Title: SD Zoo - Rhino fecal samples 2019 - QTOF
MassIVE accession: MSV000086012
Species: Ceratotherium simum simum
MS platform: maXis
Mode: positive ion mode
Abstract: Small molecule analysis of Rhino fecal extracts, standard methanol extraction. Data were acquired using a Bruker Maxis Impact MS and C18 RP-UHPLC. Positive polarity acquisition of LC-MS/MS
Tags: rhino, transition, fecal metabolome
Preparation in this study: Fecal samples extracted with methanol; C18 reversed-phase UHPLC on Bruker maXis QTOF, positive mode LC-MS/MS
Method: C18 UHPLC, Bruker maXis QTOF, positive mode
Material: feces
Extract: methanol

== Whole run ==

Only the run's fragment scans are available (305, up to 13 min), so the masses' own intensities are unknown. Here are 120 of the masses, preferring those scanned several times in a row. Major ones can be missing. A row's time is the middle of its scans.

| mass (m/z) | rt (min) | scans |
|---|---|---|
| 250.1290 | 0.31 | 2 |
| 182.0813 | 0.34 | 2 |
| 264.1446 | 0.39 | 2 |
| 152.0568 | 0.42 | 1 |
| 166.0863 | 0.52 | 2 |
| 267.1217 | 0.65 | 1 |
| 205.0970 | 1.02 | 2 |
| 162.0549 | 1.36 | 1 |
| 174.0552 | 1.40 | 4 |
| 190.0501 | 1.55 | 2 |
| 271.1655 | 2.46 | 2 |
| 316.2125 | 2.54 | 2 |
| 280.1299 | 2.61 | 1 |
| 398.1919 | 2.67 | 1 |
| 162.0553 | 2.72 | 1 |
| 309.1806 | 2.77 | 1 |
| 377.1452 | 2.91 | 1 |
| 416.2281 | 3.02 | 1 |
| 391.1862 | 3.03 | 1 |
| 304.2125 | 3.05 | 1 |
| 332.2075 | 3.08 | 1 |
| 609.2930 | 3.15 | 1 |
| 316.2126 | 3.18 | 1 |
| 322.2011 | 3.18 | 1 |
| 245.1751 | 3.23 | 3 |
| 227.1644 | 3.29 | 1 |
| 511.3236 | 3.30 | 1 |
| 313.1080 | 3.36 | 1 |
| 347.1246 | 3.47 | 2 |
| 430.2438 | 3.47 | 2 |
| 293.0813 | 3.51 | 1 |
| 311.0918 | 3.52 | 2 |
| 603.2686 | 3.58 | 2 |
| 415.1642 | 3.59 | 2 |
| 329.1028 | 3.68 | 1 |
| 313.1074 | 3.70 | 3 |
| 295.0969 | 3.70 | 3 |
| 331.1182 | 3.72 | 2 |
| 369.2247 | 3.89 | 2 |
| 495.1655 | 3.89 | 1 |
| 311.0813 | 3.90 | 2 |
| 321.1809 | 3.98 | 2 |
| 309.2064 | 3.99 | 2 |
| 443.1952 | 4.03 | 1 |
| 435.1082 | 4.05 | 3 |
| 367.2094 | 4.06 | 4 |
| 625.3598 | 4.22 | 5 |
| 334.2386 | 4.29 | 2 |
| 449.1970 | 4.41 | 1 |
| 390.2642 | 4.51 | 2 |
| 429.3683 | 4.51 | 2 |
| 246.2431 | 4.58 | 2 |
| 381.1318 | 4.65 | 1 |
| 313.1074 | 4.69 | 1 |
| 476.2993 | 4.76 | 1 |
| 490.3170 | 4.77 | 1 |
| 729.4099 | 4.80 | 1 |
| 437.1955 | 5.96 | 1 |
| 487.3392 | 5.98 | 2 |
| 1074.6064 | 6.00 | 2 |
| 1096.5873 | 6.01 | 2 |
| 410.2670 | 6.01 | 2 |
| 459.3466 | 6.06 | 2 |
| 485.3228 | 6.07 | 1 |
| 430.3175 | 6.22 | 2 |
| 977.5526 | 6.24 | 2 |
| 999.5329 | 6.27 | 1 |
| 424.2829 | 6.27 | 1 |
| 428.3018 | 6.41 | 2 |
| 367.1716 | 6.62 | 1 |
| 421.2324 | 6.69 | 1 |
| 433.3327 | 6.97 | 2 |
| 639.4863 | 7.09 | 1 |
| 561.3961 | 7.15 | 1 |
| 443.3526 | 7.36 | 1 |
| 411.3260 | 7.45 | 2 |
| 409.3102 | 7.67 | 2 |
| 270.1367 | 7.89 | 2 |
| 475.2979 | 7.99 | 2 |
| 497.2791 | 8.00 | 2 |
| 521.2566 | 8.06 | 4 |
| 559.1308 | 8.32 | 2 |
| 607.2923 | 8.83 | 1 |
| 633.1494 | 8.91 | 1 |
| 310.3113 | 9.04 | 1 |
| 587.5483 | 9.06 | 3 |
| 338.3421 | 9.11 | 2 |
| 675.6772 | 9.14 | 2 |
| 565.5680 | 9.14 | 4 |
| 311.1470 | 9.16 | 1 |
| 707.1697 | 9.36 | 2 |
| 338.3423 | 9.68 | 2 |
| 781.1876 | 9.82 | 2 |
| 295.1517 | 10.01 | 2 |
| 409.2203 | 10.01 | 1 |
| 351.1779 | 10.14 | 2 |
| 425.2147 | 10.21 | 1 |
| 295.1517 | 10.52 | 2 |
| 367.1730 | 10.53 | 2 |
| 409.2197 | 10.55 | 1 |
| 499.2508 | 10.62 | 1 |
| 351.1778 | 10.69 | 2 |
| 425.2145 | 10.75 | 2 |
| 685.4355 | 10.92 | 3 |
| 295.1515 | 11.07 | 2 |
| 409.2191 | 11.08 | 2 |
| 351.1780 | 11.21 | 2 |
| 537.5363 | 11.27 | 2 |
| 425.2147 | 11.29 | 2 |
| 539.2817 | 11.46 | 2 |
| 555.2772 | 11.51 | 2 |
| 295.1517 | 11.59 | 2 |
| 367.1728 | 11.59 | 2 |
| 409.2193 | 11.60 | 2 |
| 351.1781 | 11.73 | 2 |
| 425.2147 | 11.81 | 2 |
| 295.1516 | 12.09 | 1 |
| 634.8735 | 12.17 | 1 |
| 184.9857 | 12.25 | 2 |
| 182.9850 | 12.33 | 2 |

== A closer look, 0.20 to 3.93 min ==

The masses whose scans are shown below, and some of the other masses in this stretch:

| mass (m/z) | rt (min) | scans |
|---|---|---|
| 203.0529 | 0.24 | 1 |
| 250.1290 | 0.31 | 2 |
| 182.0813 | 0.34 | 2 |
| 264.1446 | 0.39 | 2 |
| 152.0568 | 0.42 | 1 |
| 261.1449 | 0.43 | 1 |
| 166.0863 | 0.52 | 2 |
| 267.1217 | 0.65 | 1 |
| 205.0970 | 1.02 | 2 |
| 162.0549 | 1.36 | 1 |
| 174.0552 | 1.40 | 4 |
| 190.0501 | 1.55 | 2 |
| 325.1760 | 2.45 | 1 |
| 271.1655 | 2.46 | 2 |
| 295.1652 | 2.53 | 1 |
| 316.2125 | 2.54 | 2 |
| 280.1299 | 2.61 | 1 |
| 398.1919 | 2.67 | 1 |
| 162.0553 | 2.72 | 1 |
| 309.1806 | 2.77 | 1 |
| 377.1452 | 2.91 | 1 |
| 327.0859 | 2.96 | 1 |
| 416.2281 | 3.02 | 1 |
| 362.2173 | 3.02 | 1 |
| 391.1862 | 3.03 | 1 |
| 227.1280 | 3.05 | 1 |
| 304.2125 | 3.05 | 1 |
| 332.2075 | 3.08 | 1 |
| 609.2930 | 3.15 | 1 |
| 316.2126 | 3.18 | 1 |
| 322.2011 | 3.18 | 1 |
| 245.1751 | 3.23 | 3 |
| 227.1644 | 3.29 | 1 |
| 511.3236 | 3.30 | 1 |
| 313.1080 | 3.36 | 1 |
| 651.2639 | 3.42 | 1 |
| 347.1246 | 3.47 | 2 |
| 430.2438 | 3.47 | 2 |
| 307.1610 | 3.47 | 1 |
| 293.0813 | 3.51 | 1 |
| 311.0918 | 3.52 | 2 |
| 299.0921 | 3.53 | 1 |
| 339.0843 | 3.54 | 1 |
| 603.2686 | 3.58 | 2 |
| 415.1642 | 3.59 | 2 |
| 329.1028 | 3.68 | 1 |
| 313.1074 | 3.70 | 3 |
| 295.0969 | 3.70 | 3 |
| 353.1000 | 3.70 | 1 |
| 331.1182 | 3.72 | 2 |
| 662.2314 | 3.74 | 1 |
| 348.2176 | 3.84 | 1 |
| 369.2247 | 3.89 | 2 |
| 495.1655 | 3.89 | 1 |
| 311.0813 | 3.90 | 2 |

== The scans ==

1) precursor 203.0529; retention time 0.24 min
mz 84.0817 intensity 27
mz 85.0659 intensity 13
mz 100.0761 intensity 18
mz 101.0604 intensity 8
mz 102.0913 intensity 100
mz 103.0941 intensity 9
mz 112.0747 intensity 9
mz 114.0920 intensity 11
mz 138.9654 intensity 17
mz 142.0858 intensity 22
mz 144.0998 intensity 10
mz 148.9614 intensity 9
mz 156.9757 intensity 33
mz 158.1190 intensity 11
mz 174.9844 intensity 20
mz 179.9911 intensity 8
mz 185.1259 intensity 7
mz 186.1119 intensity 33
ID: Reads as inorganic or metal-containing ion. A better scan would help confirm this.

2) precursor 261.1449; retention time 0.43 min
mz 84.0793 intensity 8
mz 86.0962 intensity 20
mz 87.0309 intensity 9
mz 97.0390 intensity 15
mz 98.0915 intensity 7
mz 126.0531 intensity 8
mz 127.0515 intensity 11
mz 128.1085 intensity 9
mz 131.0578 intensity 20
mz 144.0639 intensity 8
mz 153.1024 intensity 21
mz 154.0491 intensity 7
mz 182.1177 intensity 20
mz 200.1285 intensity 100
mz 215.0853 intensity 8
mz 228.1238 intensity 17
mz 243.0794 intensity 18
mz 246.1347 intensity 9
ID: Ion C11H21N2O5+, likely [M+H]+ of C11H20N2O5; structure open. A better scan would help confirm this.
Annotated peaks:
- 86.0962 C5H12N+
- 97.0390 C4H5N2O+
- 127.0515 C5H7N2O2+
- 153.1024 C8H13N2O+
- 182.1177 C10H16NO2+
- 200.1285 C10H18NO3+

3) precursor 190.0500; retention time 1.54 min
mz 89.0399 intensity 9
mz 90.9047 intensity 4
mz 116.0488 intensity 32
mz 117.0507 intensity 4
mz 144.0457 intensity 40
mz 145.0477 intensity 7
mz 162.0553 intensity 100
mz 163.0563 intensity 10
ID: Tentatively Kynurenic acid, O=C(O)c1cc(=O)c2ccccc2[nH]1 or a related isomer (C10H7NO3, [M+H]+). Likely class: Quinolines and derivatives.
Possible structures for C10H7NO3 [M+H]+ (probability):
- Kynurenic acid, O=C(O)c1cc(=O)c2ccccc2[nH]1: 0.39
- 8-hydroxy-2-quinolinecarboxylic acid, O=C(O)c1ccc2cccc(O)c2n1: 0.05
- other: 0.56
Annotated peaks:
- 89.0399 C7H5+
- 116.0488 C8H6N+
- 144.0457 C9H6NO+
- 162.0553 C9H8NO2+

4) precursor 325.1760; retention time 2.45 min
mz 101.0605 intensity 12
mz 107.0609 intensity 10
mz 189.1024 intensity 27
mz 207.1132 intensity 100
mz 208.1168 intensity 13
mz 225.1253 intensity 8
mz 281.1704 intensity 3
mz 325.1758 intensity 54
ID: Formula candidates: C16H25N2O5+, score 0.66. Top candidate: [M+H]+ of C16H24N2O5. If C16H25N2O5+: assigned ions: 225.1253 C11H17N2O3+, 207.1132 C11H15N2O2+, 189.1024 C11H13N2O+, 107.0609 C6H7N2+, 101.0605 C5H9O2+. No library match.

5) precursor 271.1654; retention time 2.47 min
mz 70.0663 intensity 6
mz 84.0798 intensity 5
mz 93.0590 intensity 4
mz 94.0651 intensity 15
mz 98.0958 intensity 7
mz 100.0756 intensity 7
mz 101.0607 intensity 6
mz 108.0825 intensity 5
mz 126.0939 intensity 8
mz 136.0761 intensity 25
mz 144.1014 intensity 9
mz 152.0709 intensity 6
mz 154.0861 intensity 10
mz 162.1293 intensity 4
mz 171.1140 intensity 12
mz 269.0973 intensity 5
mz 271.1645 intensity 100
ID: Ion C13H23N2O4+, likely [M+H]+ of C13H22N2O4; structure open.
Possible structures for C13H22N2O4 [M+H]+ (probability):
- O=C(O)CCCCN=CCC=NCCCCC(=O)O (in silico): 0.10
- other: 0.90
Annotated peaks:
- 70.0663 C4H8N+
- 84.0798 C5H10N+
- 94.0651 C6H8N+
- 98.0958 C6H12N+
- 100.0756 C5H10NO+
- 101.0607 C5H9O2+
- 136.0761 C8H10NO+
- 144.1014 C7H14NO2+
- 152.0709 C8H10NO2+
- 154.0861 C8H12NO2+
- 171.1140 C8H15N2O2+
- 271.1645 C13H23N2O4+ (precursor)

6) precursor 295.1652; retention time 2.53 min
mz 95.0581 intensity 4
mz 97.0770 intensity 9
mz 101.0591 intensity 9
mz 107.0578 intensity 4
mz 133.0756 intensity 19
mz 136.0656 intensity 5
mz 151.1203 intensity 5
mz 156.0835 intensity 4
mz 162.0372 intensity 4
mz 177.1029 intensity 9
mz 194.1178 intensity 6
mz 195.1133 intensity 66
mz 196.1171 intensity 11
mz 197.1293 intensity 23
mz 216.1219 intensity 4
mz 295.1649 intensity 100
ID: Tentative composition C15H23N2O4+. A better scan would help confirm this.
Annotated peaks:
- 97.0770 C5H9N2+
- 101.0591 C5H9O2+
- 133.0756 C8H9N2+
- 177.1029 C10H13N2O+
- 194.1178 C11H16NO2+
- 195.1133 C10H15N2O2+
- 197.1293 C10H17N2O2+
- 216.1219 C10H18NO4+
- 295.1649 C15H23N2O4+ (precursor)

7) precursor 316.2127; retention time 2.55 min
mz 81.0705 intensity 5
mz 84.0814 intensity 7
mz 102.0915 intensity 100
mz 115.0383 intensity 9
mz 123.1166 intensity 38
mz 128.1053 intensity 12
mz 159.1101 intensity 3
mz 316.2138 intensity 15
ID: Ion C16H30NO5+, likely [M+H]+ of C16H29NO5; structure open. Likely class: Fatty Acyls.
Possible structures for C16H29NO5 [M+H]+ (probability):
- COC(=O)CCC(=O)OCCN1C(C)(C)CC(O)CC1(C)C: 0.11
- CC1(C)CC(OC(=O)CCCC(=O)O)CC(C)(C)N1CCO (in silico): 0.03
- COC(=O)CCC(=O)OC1CC(C)(C)N(CCO)C(C)(C)C1 (in silico): 0.03
- other: 0.83
Annotated peaks:
- 81.0705 C6H9+
- 84.0814 C5H10N+
- 102.0915 C5H12NO+
- 115.0383 C5H7O3+
- 123.1166 C9H15+
- 316.2138 C16H30NO5+ (precursor)

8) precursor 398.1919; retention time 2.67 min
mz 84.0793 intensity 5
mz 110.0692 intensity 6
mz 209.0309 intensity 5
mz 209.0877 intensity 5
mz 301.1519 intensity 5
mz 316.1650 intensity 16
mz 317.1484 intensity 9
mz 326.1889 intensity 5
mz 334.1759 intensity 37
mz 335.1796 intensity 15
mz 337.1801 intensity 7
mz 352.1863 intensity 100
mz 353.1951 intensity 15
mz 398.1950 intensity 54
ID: Precursor loses CH2O2 to 352.1863, CH2O2 + H2O to 334.1759. Formula: undetermined. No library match.

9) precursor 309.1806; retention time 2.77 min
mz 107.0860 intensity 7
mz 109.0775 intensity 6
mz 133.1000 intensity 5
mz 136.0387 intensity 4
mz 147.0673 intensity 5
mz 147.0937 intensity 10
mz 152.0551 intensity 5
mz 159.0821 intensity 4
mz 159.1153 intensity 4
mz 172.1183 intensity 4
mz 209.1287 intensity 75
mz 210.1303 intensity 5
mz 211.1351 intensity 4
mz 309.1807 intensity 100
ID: Tentative composition C16H25N2O4+. A better scan would help confirm this.
Annotated peaks:
- 107.0860 C8H11+
- 136.0387 C7H6NO2+
- 209.1287 C11H17N2O2+
- 309.1807 C16H25N2O4+ (precursor)

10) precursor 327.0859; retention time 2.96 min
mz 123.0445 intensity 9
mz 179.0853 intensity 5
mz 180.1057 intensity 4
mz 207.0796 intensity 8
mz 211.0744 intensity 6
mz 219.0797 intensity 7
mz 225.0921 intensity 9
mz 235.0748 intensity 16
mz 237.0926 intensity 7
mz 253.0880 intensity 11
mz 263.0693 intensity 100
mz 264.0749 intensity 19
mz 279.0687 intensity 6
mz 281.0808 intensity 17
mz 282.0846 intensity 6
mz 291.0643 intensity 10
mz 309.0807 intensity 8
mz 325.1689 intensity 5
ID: Ion C18H15O6+, likely [M+H]+ of C18H14O6; structure open.
Annotated peaks:
- 123.0445 C7H7O2+
- 179.0853 C14H11+
- 207.0796 C15H11O+
- 211.0744 C14H11O2+
- 219.0797 C16H11O+
- 225.0921 C15H13O2+
- 235.0748 C16H11O2+
- 237.0926 C16H13O2+
- 253.0880 C16H13O3+
- 263.0693 C17H11O3+
- 281.0808 C17H13O4+
- 291.0643 C18H11O4+

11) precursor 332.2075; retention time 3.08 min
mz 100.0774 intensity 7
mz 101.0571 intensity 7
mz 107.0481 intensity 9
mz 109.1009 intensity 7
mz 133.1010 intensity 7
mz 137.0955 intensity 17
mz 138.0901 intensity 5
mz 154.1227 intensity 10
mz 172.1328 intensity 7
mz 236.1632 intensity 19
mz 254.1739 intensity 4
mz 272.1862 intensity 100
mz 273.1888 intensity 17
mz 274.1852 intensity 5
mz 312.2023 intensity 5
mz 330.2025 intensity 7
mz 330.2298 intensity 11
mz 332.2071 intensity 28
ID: Ion C16H30NO6+, likely [M+H]+ of C16H29NO6; structure open.
Annotated peaks:
- 107.0481 C7H7O+
- 109.1009 C8H13+
- 133.1010 C10H13+
- 137.0955 C9H13O+
- 154.1227 C9H16NO+
- 172.1328 C9H18NO2+
- 236.1632 C14H22NO2+
- 254.1739 C14H24NO3+
- 272.1862 C14H26NO4+
- 332.2071 C16H30NO6+ (precursor)

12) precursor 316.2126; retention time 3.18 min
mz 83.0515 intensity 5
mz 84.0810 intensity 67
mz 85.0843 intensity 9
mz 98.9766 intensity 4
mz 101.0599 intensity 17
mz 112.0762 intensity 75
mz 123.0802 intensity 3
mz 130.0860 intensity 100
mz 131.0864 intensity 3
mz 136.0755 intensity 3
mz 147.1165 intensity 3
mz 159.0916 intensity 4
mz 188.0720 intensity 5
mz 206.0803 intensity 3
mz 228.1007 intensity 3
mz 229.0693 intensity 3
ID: Ion C16H30NO5+, likely [M+H]+ of C16H29NO5; structure open.
Annotated peaks:
- 84.0810 C5H10N+
- 101.0599 C5H9O2+
- 112.0762 C6H10NO+
- 130.0860 C6H12NO2+

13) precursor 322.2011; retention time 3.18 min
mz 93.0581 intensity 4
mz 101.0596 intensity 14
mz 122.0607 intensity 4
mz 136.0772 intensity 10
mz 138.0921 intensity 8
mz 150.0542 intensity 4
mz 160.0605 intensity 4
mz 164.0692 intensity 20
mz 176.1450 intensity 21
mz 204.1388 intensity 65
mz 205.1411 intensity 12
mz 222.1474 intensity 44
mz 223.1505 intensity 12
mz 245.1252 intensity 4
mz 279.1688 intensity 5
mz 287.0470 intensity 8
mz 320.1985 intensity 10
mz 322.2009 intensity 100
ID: Ion C18H28NO4+, likely [M+H]+ of C18H27NO4; structure open. A better scan would help confirm this.
Annotated peaks:
- 101.0596 C5H9O2+
- 122.0607 C7H8NO+
- 138.0921 C8H12NO+
- 150.0542 C8H8NO2+
- 160.0605 C6H10NO4+
- 204.1388 C13H18NO+
- 222.1474 C13H20NO2+

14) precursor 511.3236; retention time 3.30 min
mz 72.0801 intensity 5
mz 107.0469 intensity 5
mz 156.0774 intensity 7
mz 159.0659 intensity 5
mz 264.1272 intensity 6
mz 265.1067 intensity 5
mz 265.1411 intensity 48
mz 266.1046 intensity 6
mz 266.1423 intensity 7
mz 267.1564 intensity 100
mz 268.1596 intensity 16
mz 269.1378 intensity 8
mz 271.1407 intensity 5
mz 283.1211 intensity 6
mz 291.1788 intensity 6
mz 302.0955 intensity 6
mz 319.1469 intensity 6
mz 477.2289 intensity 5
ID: The ion is C26H48NaO8+. A better scan would help confirm this.
Annotated peaks:
- 107.0469 C5H8NaO+
- 159.0659 C7H11O4+
- 265.1411 C13H22NaO4+
- 267.1564 C13H24NaO4+
- 271.1407 C10H23O8+
- 291.1788 C14H27O6+

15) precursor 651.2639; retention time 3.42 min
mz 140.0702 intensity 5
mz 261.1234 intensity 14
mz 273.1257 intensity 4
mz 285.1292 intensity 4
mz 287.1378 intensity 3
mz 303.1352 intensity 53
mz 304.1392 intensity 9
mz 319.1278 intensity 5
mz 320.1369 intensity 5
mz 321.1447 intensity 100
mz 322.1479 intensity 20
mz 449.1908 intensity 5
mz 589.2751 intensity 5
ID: Tentative composition C33H39N4O10+.
Annotated peaks:
- 140.0702 C7H10NO2+
- 261.1234 C14H17N2O3+
- 303.1352 C16H19N2O4+
- 319.1278 C16H19N2O5+
- 321.1447 C16H21N2O5+

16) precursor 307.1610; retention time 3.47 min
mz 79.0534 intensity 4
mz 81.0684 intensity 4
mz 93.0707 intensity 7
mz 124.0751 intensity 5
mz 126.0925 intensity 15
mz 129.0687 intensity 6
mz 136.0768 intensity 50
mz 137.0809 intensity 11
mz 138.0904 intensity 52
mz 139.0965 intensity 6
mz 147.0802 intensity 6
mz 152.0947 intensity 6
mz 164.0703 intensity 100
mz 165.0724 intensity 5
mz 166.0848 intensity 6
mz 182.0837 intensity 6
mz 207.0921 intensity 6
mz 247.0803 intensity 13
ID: Fragments with one fitting formula: 136.0768 C8H10NO+, 126.0925 C7H12NO+, 93.0707 C7H9+. Often a marker: 136.0768 (tyrosine immonium); isomers are possible. Formula: undetermined. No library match.

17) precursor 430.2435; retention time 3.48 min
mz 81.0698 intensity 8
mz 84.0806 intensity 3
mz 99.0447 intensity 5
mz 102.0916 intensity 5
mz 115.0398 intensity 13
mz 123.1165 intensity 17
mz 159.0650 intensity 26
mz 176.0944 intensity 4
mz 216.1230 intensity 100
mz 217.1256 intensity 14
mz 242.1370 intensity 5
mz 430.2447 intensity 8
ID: [M+H]+ of C21H35NO8, probably COC(=O)CCC(=O)OCCN1C(C)(C)CC(OC(=O)CCC(=O)OC)CC1(C)C. Likely class: Carboxylic acids and derivatives.
Possible structures for C21H35NO8 [M+H]+ (probability):
- COC(=O)CCC(=O)OCCN1C(C)(C)CC(OC(=O)CCC(=O)OC)CC1(C)C: 0.78
- other: 0.22
Annotated peaks:
- 81.0698 C6H9+
- 99.0447 C5H7O2+
- 102.0916 C5H12NO+
- 115.0398 C5H7O3+ (*C(=O)CCC(=O)OC)
- 123.1165 C9H15+
- 159.0650 C7H11O4+ (*CCOC(=O)CCC(=O)OC)
- 216.1230 C10H18NO4+
- 242.1370 C12H20NO4+
- 430.2447 C21H36NO8+ (precursor)

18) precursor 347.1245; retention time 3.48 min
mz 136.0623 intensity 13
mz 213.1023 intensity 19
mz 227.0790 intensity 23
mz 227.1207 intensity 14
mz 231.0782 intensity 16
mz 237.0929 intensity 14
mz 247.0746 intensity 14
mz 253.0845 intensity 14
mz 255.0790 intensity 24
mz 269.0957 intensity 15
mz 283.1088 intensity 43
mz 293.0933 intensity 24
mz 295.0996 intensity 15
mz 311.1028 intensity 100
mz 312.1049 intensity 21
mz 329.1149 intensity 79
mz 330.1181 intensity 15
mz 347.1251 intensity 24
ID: Tentative composition C17H19N2O6+.
Annotated peaks:
- 213.1023 C13H13N2O+
- 231.0782 C12H11N2O3+
- 237.0929 C16H13O2+
- 253.0845 C16H13O3+
- 283.1088 C16H15N2O3+
- 293.0933 C17H13N2O3+
- 311.1028 C17H15N2O4+
- 329.1149 C17H17N2O5+
- 347.1251 C17H19N2O6+ (precursor)

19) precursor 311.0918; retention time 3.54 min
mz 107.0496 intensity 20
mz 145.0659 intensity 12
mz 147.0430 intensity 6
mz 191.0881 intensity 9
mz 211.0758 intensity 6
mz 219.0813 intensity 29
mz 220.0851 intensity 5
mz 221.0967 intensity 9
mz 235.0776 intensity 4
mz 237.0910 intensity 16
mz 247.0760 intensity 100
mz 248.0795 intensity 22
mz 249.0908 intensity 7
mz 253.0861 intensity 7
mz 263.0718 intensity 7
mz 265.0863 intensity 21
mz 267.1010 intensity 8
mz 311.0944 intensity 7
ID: Ion C18H15O5+, likely [M+H]+ of C18H14O5; structure open.
Annotated peaks:
- 107.0496 C7H7O+
- 145.0659 C10H9O+
- 147.0430 C9H7O2+
- 211.0758 C14H11O2+
- 219.0813 C16H11O+
- 221.0967 C16H13O+
- 237.0910 C16H13O2+
- 247.0760 C17H11O2+
- 249.0908 C17H13O2+
- 253.0861 C16H13O3+
- 263.0718 C17H11O3+
- 265.0863 C17H13O3+
- 267.1010 C17H15O3+
- 311.0944 C18H15O5+ (precursor)

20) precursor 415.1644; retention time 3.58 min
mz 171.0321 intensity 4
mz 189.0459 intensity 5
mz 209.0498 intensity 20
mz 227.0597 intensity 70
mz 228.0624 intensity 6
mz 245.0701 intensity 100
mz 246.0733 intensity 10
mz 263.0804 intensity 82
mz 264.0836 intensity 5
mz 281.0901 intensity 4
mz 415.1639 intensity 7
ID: Formula candidates: C17H27N4O6S+, score 0.09. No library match.

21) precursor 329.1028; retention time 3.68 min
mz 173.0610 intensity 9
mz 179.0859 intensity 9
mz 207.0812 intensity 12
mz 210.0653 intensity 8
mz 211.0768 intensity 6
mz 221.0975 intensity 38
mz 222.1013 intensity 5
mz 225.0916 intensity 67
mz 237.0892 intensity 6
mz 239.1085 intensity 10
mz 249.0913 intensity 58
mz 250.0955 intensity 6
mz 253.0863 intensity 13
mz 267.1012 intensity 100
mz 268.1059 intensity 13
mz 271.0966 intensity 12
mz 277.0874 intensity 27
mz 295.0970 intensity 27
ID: Ion C18H17O6+, likely [M+H]+ of C18H16O6; structure open.
Annotated peaks:
- 173.0610 C11H9O2+
- 179.0859 C14H11+
- 207.0812 C15H11O+
- 211.0768 C14H11O2+
- 221.0975 C16H13O+
- 225.0916 C15H13O2+
- 239.1085 C16H15O2+
- 249.0913 C17H13O2+
- 253.0863 C16H13O3+
- 267.1012 C17H15O3+
- 271.0966 C16H15O4+

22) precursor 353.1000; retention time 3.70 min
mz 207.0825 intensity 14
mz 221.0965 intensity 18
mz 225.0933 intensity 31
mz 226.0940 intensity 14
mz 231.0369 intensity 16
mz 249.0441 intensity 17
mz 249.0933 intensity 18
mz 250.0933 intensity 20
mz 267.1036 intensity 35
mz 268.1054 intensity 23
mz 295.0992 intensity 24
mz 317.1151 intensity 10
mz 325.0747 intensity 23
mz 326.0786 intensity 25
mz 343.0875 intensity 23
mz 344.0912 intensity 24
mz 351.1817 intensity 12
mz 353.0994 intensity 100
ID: Tentative composition C18H18NaO6+. A better scan would help confirm this.

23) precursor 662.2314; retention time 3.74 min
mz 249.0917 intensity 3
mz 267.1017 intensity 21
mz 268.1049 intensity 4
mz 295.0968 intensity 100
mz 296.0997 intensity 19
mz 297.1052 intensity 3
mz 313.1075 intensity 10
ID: Formula candidates: C28H40NO17+, score 0.36. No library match.

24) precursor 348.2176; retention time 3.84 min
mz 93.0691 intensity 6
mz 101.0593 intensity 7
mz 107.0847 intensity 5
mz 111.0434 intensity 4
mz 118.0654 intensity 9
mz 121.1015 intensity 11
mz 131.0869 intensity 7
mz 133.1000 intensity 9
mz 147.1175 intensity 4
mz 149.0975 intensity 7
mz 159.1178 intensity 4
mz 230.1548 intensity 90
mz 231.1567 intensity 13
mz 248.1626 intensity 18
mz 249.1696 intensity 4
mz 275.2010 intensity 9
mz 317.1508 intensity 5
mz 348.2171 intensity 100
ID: Tentative composition C20H30NO4+. A better scan would help confirm this.
Annotated peaks:
- 93.0691 C7H9+
- 101.0593 C5H9O2+
- 107.0847 C8H11+
- 111.0434 C6H7O2+
- 118.0654 C8H8N+
- 121.1015 C9H13+
- 131.0869 C10H11+
- 133.1000 C10H13+
- 147.1175 C11H15+
- 149.0975 C10H13O+
- 159.1178 C12H15+
- 230.1548 C15H20NO+
- 275.2010 C18H27O2+
- 348.2171 C20H30NO4+ (precursor)

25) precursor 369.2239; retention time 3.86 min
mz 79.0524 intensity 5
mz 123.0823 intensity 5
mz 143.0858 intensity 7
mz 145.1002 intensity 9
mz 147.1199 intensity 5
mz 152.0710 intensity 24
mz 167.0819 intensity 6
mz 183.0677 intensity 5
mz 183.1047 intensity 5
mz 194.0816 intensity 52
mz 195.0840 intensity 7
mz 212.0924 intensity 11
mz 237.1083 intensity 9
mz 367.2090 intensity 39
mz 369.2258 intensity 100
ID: Tentative composition C18H34NaO6+. A better scan would help confirm this.

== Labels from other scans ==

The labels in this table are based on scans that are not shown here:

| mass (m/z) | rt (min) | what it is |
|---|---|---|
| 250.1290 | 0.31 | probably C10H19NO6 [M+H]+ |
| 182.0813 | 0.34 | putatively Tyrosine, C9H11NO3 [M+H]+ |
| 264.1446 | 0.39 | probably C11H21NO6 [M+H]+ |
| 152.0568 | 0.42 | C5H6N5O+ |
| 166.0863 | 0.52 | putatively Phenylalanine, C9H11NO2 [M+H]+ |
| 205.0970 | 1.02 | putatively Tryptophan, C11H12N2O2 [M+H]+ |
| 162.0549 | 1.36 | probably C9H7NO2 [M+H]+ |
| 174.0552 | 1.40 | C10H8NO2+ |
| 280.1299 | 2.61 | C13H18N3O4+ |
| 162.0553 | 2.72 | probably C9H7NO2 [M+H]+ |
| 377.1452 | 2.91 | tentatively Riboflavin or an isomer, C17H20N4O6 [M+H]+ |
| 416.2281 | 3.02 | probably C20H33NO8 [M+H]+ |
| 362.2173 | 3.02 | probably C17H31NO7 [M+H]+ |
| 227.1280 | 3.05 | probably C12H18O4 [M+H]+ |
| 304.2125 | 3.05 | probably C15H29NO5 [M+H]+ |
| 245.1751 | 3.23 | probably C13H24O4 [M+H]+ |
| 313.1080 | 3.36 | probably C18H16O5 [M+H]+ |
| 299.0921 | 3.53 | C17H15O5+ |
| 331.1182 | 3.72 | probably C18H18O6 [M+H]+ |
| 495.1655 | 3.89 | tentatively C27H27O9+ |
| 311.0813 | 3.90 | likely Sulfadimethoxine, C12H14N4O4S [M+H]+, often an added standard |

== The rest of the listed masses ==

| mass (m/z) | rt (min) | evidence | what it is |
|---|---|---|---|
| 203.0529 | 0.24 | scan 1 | probably an inorganic or metal-containing ion |
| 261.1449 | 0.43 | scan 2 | probably C11H20N2O5 [M+H]+ |
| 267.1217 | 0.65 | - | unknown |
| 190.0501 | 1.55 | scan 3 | tentatively Kynurenic acid or an isomer, C10H7NO3 [M+H]+ |
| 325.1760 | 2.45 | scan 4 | unknown |
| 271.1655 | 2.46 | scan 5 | probably C13H22N2O4 [M+H]+ |
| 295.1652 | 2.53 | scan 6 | tentatively C15H23N2O4+ |
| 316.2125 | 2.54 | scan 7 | probably C16H29NO5 [M+H]+ |
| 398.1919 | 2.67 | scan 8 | unknown |
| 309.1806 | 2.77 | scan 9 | tentatively C16H25N2O4+ |
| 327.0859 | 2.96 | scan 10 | probably C18H14O6 [M+H]+ |
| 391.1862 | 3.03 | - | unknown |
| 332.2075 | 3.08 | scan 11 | probably C16H29NO6 [M+H]+ |
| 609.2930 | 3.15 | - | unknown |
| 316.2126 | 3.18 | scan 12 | probably C16H29NO5 [M+H]+ |
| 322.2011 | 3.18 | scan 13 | probably C18H27NO4 [M+H]+ |
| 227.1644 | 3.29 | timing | probably [M+H-H2O]+ of the molecule that gives 245.1751 (C13H24O4) |
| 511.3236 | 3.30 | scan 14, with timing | probably [2M+Na]+ of the molecule that gives 245.1751 (C13H24O4) |
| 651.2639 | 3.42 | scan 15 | tentatively C33H39N4O10+ |
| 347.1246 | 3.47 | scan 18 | tentatively C17H19N2O6+ |
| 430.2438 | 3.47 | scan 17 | likely COC(=O)CCC(=O)OCCN1C(C)(C)CC(OC(=O)CCC(=O)OC)CC1(C)C, C21H35NO8 [M+H]+, usually a lab contaminant |
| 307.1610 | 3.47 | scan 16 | unknown |
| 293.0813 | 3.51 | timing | probably [M+H-H2O]+ of the molecule that gives 311.0918 (C18H14O5) |
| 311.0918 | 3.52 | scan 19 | probably C18H14O5 [M+H]+ |
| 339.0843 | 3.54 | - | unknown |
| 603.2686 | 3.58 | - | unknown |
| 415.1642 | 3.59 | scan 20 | unknown |
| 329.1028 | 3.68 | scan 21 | probably C18H16O6 [M+H]+ |
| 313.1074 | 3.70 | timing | probably [M+H-H2O]+ of the molecule that gives 331.1182 (C18H18O6) |
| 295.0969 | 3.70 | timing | probably [M+H-2H2O]+ of the molecule that gives 331.1182 (C18H18O6) |
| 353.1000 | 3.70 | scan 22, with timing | probably [M+Na]+ of the molecule that gives 331.1182 (C18H18O6) |
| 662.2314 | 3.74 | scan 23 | unknown |
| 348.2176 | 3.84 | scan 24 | tentatively C20H30NO4+ |
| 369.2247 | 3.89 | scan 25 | tentatively C18H34NaO6+ |

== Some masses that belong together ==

- At 3.23 min, 3 masses probably come from one molecule, C13H24O4: 245.1751 [M+H]+, 227.1644 [M+H-H2O]+ and 511.3236 [2M+Na]+.
- At 3.52 min, 2 masses probably come from one molecule, C18H14O5: 311.0918 [M+H]+ and 293.0813 [M+H-H2O]+.
- At 3.72 min, 4 masses probably come from one molecule, C18H18O6: 331.1182 [M+H]+, 353.1000 [M+Na]+, 313.1074 [M+H-H2O]+ and 295.0969 [M+H-2H2O]+.